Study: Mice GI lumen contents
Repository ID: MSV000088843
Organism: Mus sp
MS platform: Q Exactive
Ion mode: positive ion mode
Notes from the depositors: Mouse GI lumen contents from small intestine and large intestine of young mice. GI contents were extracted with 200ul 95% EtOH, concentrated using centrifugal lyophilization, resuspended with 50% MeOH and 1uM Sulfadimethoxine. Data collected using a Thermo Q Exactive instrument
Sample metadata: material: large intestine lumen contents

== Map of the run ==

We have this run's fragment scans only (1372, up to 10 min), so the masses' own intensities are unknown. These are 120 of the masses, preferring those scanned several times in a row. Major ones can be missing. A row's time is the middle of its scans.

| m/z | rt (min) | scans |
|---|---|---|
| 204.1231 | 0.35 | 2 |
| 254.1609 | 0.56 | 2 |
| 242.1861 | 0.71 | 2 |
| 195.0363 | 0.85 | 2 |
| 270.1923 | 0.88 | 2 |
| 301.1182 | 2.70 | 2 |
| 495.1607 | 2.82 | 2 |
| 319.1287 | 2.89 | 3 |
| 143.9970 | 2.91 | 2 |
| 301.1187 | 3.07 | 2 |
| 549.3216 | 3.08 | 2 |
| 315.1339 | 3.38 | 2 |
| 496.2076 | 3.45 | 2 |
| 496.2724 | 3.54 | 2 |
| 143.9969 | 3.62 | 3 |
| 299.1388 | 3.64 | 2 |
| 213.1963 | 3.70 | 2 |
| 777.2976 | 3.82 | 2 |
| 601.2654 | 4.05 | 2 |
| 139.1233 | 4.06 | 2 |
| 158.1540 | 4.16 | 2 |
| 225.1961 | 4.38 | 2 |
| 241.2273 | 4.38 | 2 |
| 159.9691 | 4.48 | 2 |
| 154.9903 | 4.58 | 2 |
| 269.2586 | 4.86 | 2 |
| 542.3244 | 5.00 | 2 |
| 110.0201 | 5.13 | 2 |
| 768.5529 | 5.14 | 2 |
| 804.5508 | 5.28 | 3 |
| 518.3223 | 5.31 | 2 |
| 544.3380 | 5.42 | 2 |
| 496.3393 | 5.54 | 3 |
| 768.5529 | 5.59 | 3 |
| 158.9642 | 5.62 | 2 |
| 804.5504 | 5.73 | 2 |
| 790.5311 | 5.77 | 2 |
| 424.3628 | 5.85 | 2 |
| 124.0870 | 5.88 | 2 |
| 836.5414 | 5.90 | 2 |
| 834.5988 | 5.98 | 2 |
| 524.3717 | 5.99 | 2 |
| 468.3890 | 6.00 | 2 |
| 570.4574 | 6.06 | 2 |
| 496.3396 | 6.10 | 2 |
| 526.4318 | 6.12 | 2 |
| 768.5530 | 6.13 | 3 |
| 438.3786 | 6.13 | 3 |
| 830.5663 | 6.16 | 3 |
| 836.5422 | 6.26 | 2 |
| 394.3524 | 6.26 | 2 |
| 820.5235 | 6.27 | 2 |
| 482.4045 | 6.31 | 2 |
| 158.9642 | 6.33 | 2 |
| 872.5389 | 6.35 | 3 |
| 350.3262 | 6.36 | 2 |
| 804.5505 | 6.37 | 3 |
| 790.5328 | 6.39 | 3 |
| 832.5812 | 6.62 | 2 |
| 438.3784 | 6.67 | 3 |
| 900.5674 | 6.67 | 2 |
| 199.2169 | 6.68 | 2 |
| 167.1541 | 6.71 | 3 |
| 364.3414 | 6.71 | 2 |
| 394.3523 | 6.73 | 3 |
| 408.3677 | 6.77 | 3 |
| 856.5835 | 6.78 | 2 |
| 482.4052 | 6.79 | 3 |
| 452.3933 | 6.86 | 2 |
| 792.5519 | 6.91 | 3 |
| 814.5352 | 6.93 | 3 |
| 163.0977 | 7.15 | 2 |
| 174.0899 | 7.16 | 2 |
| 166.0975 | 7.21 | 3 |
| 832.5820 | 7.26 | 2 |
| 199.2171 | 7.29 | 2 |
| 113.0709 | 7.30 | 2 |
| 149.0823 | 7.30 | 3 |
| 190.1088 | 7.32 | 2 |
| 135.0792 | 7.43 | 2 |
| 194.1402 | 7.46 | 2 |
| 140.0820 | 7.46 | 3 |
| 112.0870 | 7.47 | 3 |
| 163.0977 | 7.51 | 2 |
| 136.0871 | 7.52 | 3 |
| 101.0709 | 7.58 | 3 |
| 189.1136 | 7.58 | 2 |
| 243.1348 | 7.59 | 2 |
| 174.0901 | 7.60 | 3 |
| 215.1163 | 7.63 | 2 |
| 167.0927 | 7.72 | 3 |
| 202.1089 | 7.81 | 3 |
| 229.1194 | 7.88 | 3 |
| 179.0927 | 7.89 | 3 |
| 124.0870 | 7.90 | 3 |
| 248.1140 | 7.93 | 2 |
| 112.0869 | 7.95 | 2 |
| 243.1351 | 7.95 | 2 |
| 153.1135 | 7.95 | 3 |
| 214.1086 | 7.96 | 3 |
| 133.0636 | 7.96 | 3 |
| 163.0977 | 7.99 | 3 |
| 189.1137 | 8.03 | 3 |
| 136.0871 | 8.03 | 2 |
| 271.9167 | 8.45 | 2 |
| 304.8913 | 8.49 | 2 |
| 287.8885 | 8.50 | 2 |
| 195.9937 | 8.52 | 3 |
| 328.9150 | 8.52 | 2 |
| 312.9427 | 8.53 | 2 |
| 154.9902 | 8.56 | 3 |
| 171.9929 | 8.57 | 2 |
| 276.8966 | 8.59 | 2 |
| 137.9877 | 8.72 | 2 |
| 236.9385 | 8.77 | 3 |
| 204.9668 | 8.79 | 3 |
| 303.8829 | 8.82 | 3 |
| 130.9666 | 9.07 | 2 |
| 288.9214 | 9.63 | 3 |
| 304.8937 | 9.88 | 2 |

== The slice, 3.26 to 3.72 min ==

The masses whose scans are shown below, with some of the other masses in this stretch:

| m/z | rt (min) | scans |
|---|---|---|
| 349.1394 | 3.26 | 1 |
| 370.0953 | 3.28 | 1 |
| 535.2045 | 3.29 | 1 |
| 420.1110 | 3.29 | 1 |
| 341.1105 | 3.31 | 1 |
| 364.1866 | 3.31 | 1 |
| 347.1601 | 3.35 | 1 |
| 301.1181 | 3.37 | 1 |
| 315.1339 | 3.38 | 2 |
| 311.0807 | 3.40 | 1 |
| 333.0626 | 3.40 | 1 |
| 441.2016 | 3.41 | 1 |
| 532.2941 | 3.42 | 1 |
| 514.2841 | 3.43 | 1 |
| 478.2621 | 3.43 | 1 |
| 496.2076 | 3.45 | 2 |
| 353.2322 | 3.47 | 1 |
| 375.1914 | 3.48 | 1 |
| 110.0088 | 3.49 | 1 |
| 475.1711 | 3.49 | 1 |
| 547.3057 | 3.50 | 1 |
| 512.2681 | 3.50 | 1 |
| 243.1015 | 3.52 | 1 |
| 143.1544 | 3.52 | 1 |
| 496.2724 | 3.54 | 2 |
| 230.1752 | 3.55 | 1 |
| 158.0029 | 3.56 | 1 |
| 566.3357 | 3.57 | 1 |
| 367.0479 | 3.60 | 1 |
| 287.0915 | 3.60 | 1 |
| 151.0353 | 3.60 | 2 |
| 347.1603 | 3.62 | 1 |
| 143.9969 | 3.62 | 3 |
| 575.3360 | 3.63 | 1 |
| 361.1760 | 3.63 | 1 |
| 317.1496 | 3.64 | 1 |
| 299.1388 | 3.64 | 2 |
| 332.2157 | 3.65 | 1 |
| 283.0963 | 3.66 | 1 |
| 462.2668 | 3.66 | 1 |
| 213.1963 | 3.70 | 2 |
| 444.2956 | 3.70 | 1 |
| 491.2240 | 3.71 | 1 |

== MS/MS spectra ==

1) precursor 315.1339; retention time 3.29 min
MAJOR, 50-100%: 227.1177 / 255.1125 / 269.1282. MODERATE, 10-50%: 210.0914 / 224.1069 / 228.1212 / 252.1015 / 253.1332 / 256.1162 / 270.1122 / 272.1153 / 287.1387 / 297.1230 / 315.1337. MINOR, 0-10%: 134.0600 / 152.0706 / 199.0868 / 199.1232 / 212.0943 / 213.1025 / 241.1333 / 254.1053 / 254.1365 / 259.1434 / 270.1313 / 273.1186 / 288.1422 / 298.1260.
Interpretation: Ion C17H19N2O4+, likely [M+H]+ of C17H18N2O4; structure open. (p = 0.96).
Assigned peaks:
315.1337 = C17H19N2O4+ (precursor)
297.1230 = C17H17N2O3+ loss of H2O
287.1387 = C16H19N2O3+ loss of CO
272.1153 = C15H16N2O3+•
270.1122 = C16H16NO3+ loss of CH3NO
269.1282 = C16H17N2O2+ loss of CH2O2
255.1125 = C15H15N2O2+ loss of C2H4O2
253.1332 = C16H17N2O+ loss of CH2O3
252.1015 = C16H14NO2+ loss of CH5NO2
241.1333 = C15H17N2O+ loss of C2H2O3
227.1177 = C14H15N2O+ loss of C3H4O3
224.1069 = C15H14NO+ loss of C2H5NO3
213.1025 = C13H13N2O+
210.0914 = C14H12NO+
199.0868 = C12H11N2O+
152.0706 = C8H10NO2+
Possible structures for C17H18N2O4 [M+H]+ (probability):
C=CC1=C(C)C(=O)NC1=Cc1[nH]c(C=O)c(CCC(=O)O)c1C, p=18%
C=CC1=C(C)C(=Cc2[nH]c(C=O)c(CCC(=O)O)c2C)NC1=O, p=9%
none of these, p=73%

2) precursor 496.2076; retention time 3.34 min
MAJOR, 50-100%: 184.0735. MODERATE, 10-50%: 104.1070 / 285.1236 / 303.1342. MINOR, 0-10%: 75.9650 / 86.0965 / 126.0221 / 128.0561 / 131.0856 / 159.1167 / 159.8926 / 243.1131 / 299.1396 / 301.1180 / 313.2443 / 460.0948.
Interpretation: By mass alone: 104.1070 C5H14NO+, 86.0965 C5H12N+. Possible markers: 104.1070 (choline). Candidate ion formulas, none certain: C26H30N3O7+, score 0.50.

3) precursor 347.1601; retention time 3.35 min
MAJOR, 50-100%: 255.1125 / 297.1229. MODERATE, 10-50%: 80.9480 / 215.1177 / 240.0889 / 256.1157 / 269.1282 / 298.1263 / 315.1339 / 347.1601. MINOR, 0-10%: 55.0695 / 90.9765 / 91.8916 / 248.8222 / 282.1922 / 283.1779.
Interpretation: Ion C18H23N2O5+, likely [M+H]+ of C18H22N2O5; structure open. (p = 0.78).
Assigned peaks:
347.1601 = C18H23N2O5+ (precursor)
315.1339 = C17H19N2O4+ loss of CH4O
297.1229 = C17H17N2O3+
269.1282 = C16H17N2O2+ loss of C2H6O3
255.1125 = C15H15N2O2+ loss of C3H8O3
240.0889 = C14H12N2O2+•
215.1177 = C13H15N2O+

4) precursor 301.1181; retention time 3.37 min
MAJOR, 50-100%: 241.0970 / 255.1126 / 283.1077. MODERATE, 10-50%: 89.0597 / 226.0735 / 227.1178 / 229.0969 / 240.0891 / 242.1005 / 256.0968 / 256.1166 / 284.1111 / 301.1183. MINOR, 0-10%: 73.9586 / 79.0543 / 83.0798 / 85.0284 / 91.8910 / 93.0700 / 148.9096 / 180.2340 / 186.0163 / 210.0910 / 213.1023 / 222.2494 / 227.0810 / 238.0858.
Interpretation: Composition C16H17N2O4+; not identified further. (p = 1.00).
Assigned peaks:
301.1183 = C16H17N2O4+ (precursor)
283.1077 = C16H15N2O3+ loss of H2O
256.0968 = C15H14NO3+ loss of CH3NO
255.1126 = C15H15N2O2+ loss of CH2O2
241.0970 = C14H13N2O2+ loss of C2H4O2
240.0891 = C14H12N2O2+•
238.0858 = C15H12NO2+ loss of CH5NO2
229.0969 = C13H13N2O2+ loss of C3H4O2
227.1178 = C14H15N2O+ loss of C2H2O3
227.0810 = C13H11N2O2+ loss of C3H6O2
226.0735 = C13H10N2O2+•
213.1023 = C13H13N2O+ loss of C3H4O3
210.0910 = C14H12NO+ loss of C2H5NO3
93.0700 = C7H9+
85.0284 = C4H5O2+
79.0543 = C6H7+

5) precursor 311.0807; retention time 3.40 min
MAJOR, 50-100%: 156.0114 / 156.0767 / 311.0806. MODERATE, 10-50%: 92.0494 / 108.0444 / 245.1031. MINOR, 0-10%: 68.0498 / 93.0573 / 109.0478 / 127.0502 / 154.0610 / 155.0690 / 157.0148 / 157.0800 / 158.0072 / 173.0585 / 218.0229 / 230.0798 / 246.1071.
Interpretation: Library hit: Sulfadimethoxine; C12H14N4O4S; [M+H]+; COc1cc(NS(=O)(=O)c2ccc(N)cc2)nc(OC)n1. Ambiguous: Sulfadoxine (COc1ncnc(NS(=O)(=O)c2ccc(N)cc2)c1OC) fits too.
Assigned peaks:
311.0806 = C12H15N4O4S+ (precursor)
245.1031 = C12H13N4O2+ loss of H2O2S
218.0229 = C6H8N3O4S+ loss of C6H7N
156.0767 = C6H10N3O2+
156.0114 = C6H6NO2S+
154.0610 = C6H8N3O2+
127.0502 = C5H7N2O2+
108.0444 = C6H6NO+
92.0494 = C6H6N+

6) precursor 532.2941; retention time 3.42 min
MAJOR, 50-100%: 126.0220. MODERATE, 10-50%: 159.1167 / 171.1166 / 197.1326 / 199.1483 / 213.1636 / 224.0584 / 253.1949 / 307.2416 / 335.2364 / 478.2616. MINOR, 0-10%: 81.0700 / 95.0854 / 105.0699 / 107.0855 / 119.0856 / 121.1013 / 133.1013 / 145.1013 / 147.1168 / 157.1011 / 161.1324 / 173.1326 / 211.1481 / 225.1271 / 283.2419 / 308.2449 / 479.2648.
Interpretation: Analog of taurohyocholic acid (CC(CCC(=O)NCCS(=O)(=O)O)C1CCC2C3C(O)C(O)C4CC(O)CCC4(C)C3CCC12C); mass difference +15.9949, +O. That gives C26H45NO8S ([M+H]+). Treat the relationship as a lead only.
Assigned peaks:
335.2364 = C24H31O+
225.1271 = C16H17O+
224.0584 = C7H14NO5S+
213.1636 = C16H21+
211.1481 = C16H19+
199.1483 = C15H19+
197.1326 = C15H17+
173.1326 = C13H17+
171.1166 = C13H15+
161.1324 = C12H17+
159.1167 = C12H15+
157.1011 = C12H13+
147.1168 = C11H15+
145.1013 = C11H13+
133.1013 = C10H13+
126.0220 = C2H8NO3S+
121.1013 = C9H13+
119.0856 = C9H11+
107.0855 = C8H11+
105.0699 = C8H9+
95.0854 = C7H11+
81.0700 = C6H9+

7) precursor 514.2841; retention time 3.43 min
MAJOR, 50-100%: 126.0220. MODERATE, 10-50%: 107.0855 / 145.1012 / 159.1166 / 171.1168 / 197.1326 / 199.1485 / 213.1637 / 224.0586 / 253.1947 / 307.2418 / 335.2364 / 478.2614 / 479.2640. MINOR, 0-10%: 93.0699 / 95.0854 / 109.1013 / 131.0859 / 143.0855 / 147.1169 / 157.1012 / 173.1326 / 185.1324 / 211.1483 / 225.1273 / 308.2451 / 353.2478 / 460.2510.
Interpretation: Elutes with scan 6, and the two masses fit one molecule, C26H45NO8S, as [M+H]+ there and [M+H-H2O]+ here. So this ion is probably C26H44NO7S+.
Assigned peaks:
478.2614 = C26H40NO5S+ loss of 2 H2O
460.2510 = C26H38NO4S+ loss of 3 H2O
353.2478 = C24H33O2+
335.2364 = C24H31O+
307.2418 = C23H31+
253.1947 = C19H25+
225.1273 = C16H17O+
224.0586 = C7H14NO5S+
213.1637 = C16H21+
211.1483 = C16H19+
199.1485 = C15H19+
197.1326 = C15H17+
185.1324 = C14H17+
173.1326 = C13H17+
171.1168 = C13H15+
159.1166 = C12H15+
157.1012 = C12H13+
147.1169 = C11H15+
145.1012 = C11H13+
143.0855 = C11H11+
131.0859 = C10H11+
126.0220 = C2H8NO3S+
109.1013 = C8H13+
107.0855 = C8H11+
95.0854 = C7H11+
93.0699 = C7H9+
Possible structures for C26H43NO7S [M+H]+ (probability):
CC(=CCC(=O)NCCS(=O)(=O)O)C1CCC2C3C(O)C(O)C4CC(O)CCC4(C)C3CCC12C (in silico), p=20%
CC(C=CC(=O)NCCS(=O)(=O)O)C1CCC2C3C(O)CC4CC(O)CCC4(C)C3CC(O)C12C (in silico), p=3%
none of these, p=77%

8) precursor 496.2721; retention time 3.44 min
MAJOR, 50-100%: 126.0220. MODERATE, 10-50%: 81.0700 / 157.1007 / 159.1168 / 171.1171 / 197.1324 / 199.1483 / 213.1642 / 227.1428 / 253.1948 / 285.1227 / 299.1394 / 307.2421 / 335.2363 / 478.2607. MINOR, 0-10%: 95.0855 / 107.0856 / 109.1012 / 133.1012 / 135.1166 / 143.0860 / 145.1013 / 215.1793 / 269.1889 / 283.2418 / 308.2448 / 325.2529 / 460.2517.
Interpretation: Composition C26H42NO6S+; not identified further. (p = 0.99). Class: Steroids and steroid derivatives.
Assigned peaks:
478.2607 = C26H40NO5S+ loss of H2O
460.2517 = C26H38NO4S+ loss of 2 H2O
335.2363 = C24H31O+
325.2529 = C23H33O+
307.2421 = C23H31+
283.2418 = C21H31+
253.1948 = C19H25+
227.1428 = C16H19O+
215.1793 = C16H23+
213.1642 = C16H21+
199.1483 = C15H19+
197.1324 = C15H17+
171.1171 = C13H15+
159.1168 = C12H15+
157.1007 = C12H13+
145.1013 = C11H13+
143.0860 = C11H11+
135.1166 = C10H15+
133.1012 = C10H13+
126.0220 = C2H8NO3S+
109.1012 = C8H13+
107.0856 = C8H11+
95.0855 = C7H11+
81.0700 = C6H9+

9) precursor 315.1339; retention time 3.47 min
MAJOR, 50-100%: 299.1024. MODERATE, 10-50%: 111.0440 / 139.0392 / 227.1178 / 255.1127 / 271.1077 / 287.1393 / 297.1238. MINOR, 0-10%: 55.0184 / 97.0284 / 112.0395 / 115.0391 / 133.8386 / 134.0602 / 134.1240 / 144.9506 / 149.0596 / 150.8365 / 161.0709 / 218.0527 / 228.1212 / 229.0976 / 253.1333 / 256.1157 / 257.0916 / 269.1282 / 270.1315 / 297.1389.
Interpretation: Composition C17H19N2O4+; not identified further. (p = 0.99).
Assigned peaks:
299.1024 = C16H15N2O4+ loss of CH4
297.1238 = C17H17N2O3+ loss of H2O
287.1393 = C16H19N2O3+ loss of CO
271.1077 = C15H15N2O3+ loss of C2H4O
269.1282 = C16H17N2O2+ loss of CH2O2
257.0916 = C14H13N2O3+ loss of C3H6O
255.1127 = C15H15N2O2+ loss of C2H4O2
227.1178 = C14H15N2O+ loss of C3H4O3
161.0709 = C9H9N2O+
149.0596 = C9H9O2+
139.0392 = C7H7O3+
134.0602 = C8H8NO+
111.0440 = C6H7O2+
97.0284 = C5H5O2+

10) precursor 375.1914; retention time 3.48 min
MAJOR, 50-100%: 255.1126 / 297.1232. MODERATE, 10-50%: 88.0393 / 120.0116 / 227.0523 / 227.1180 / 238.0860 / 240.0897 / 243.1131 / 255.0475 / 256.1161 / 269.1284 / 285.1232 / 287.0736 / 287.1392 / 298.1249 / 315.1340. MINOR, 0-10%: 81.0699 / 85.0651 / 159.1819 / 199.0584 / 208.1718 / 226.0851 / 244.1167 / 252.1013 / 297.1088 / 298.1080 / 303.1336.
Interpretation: Ion C20H27N2O5+, likely [M+H]+ of C20H26N2O5; structure open. (p = 0.87).
Assigned peaks:
315.1340 = C17H19N2O4+ loss of C3H8O
303.1336 = C16H19N2O4+ loss of C4H8O
298.1080 = C17H16NO4+
297.1232 = C17H17N2O3+
287.1392 = C16H19N2O3+ loss of C4H8O2
285.1232 = C16H17N2O3+ loss of C4H10O2
269.1284 = C16H17N2O2+
255.1126 = C15H15N2O2+
243.1131 = C14H15N2O2+
240.0897 = C14H12N2O2+•
227.1180 = C14H15N2O+
88.0393 = C3H6NO2+
85.0651 = C5H9O+
81.0699 = C6H9+

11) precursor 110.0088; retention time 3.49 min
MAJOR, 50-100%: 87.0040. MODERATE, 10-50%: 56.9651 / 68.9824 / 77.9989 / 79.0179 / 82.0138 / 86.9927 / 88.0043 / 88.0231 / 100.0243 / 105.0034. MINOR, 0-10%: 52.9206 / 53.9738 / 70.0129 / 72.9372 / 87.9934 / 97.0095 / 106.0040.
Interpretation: Reads as magnesium adduct ion (MgC3H4NO2+). (p = 0.96)

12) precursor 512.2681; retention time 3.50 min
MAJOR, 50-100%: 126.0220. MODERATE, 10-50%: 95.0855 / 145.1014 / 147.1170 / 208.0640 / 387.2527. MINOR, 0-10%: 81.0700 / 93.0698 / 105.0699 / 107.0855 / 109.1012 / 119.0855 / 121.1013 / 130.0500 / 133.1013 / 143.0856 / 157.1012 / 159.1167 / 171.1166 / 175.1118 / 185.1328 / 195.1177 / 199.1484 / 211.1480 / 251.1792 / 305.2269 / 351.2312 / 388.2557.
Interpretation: Composition C26H42NO7S+; not identified further. (p = 0.99).
Assigned peaks:
387.2527 = C24H35O4+
351.2312 = C24H31O2+
305.2269 = C23H29+
251.1792 = C19H23+
211.1480 = C16H19+
208.0640 = C7H14NO4S+
199.1484 = C15H19+
195.1177 = C15H15+
185.1328 = C14H17+
175.1118 = C12H15O+
171.1166 = C13H15+
159.1167 = C12H15+
157.1012 = C12H13+
147.1170 = C11H15+
145.1014 = C11H13+
143.0856 = C11H11+
133.1013 = C10H13+
130.0500 = C5H8NO3+
126.0220 = C2H8NO3S+
121.1013 = C9H13+
119.0855 = C9H11+
109.1012 = C8H13+
107.0855 = C8H11+
105.0699 = C8H9+
95.0855 = C7H11+
93.0698 = C7H9+
81.0700 = C6H9+

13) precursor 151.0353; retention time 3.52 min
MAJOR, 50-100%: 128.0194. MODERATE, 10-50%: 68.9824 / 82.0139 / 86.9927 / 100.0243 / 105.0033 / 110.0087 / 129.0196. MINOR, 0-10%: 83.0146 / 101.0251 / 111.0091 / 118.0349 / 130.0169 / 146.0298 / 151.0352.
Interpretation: Reads as magnesium adduct ion (MgC5H7N2O2+). (p = 0.79)

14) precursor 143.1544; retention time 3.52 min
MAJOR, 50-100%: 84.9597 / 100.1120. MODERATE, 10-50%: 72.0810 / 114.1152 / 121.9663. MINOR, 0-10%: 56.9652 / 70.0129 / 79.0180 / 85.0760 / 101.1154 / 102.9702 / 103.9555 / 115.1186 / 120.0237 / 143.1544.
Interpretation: Ion C8H19N2+, likely [M+H]+ of C8H18N2; structure open. Much of the strong signal is not assigned to this ion.

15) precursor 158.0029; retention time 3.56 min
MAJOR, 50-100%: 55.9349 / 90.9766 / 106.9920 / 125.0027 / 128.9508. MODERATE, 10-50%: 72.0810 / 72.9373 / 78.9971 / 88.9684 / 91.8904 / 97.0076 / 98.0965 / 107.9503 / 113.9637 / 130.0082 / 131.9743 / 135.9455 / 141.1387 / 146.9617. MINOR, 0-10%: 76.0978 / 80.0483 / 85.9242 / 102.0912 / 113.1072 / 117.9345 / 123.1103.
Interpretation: Precursor loses CO to 130.0082.

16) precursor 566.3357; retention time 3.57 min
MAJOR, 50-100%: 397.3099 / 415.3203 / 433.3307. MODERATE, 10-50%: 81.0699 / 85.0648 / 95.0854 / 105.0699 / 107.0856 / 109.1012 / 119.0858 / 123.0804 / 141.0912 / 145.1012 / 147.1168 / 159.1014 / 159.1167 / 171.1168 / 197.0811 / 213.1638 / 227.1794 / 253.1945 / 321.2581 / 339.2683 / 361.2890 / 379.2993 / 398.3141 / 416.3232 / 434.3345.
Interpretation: Ion formula probably C27H52NO9S+. (p = 0.81).
Assigned peaks:
339.2683 = C24H35O+
321.2581 = C24H33+
253.1945 = C19H25+
227.1794 = C17H23+
213.1638 = C16H21+
197.0811 = C10H13O4+
171.1168 = C13H15+
159.1167 = C12H15+
159.1014 = C8H15O3+
147.1168 = C11H15+
145.1012 = C11H13+
141.0912 = C8H13O2+
123.0804 = C8H11O+
119.0858 = C9H11+
109.1012 = C8H13+
107.0856 = C8H11+
105.0699 = C8H9+
95.0854 = C7H11+
85.0648 = C5H9O+
81.0699 = C6H9+

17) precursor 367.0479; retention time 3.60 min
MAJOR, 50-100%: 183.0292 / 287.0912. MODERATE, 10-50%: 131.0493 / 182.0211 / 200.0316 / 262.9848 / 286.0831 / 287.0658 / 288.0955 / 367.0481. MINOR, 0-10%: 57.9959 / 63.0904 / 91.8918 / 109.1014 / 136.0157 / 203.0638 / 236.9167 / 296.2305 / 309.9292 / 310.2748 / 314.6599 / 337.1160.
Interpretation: Ion formula probably C16H15O8S+. (p = 0.76).
Assigned peaks:
367.0481 = C16H15O8S+ (precursor)
287.0912 = C16H15O5+ loss of SO3
286.0831 = C16H14O5+•
262.9848 = C8H7O8S+
200.0316 = C8H8O6+•
183.0292 = C8H7O5+
182.0211 = C8H6O5+•
131.0493 = C9H7O+

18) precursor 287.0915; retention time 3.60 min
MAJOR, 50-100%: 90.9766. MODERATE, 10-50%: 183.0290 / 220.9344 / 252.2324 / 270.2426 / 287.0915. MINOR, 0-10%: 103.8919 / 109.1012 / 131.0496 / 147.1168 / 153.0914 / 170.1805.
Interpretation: Not annotated.

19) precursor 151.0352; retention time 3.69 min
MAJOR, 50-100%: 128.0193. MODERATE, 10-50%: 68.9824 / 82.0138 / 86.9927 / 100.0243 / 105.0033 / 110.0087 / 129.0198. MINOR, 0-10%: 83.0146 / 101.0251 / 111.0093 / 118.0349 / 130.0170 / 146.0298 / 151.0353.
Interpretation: Reads as magnesium adduct ion (MgC5H7N2O2+). (p = 0.79)

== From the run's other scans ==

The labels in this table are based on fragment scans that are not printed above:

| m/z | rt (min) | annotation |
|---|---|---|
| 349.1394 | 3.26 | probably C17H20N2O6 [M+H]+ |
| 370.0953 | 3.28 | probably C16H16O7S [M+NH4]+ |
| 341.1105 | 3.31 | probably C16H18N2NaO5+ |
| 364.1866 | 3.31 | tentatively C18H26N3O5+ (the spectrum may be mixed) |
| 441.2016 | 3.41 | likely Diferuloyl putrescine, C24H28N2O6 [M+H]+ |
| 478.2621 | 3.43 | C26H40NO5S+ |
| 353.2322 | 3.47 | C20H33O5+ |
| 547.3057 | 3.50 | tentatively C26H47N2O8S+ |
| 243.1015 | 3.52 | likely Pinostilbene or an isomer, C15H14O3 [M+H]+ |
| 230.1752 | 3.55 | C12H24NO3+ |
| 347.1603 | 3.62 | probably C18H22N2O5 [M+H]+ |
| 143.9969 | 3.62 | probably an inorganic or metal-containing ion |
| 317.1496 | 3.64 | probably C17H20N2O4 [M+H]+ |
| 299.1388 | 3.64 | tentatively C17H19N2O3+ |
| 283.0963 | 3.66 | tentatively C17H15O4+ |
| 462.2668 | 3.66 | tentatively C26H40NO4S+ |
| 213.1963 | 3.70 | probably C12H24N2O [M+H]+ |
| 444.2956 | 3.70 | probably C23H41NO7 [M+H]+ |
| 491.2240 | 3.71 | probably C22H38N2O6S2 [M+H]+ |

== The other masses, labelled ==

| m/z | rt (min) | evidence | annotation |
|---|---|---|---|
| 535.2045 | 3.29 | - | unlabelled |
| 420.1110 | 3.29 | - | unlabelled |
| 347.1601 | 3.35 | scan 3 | probably C18H22N2O5 [M+H]+ |
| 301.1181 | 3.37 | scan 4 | C16H17N2O4+ |
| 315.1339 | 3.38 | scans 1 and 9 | probably C17H18N2O4 [M+H]+ |
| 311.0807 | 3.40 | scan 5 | putatively Sulfadimethoxine or an isomer, C12H14N4O4S [M+H]+, often an added standard |
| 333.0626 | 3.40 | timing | probably [M+Na]+ of the molecule that gives 311.0807 (putatively Sulfadimethoxine or an isomer), often an added standard |
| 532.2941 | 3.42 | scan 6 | probably C26H45NO8S [M+H]+ |
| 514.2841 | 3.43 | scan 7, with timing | probably [M+H-H2O]+ of the molecule that gives 532.2941 (C26H45NO8S) |
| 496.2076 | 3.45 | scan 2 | unlabelled |
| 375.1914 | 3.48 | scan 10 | probably C20H26N2O5 [M+H]+ |
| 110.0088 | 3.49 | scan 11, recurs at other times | probably a magnesium adduct ion (perhaps background, or a peak's tail) |
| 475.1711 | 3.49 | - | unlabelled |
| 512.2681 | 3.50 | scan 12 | C26H42NO7S+ |
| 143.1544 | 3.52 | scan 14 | probably C8H18N2 [M+H]+ (the spectrum may be mixed) |
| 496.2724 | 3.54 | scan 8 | C26H42NO6S+ |
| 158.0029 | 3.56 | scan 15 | unlabelled |
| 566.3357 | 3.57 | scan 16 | tentatively C27H52NO9S+ |
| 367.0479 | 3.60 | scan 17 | tentatively C16H15O8S+ |
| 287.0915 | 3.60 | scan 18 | unlabelled |
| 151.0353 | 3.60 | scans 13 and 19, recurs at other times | probably a magnesium adduct ion (perhaps background, or a peak's tail) |
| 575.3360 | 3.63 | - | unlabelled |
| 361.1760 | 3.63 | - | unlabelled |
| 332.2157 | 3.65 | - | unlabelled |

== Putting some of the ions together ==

- At 3.40 min, 2 masses probably come from one molecule, putatively Sulfadimethoxine or an isomer (C12H14N4O4S), often an added standard: 311.0807 [M+H]+ and 333.0626 [M+Na]+.
- At 3.42 min, 2 masses probably come from one molecule, C26H45NO8S: 532.2941 [M+H]+ and 514.2841 [M+H-H2O]+.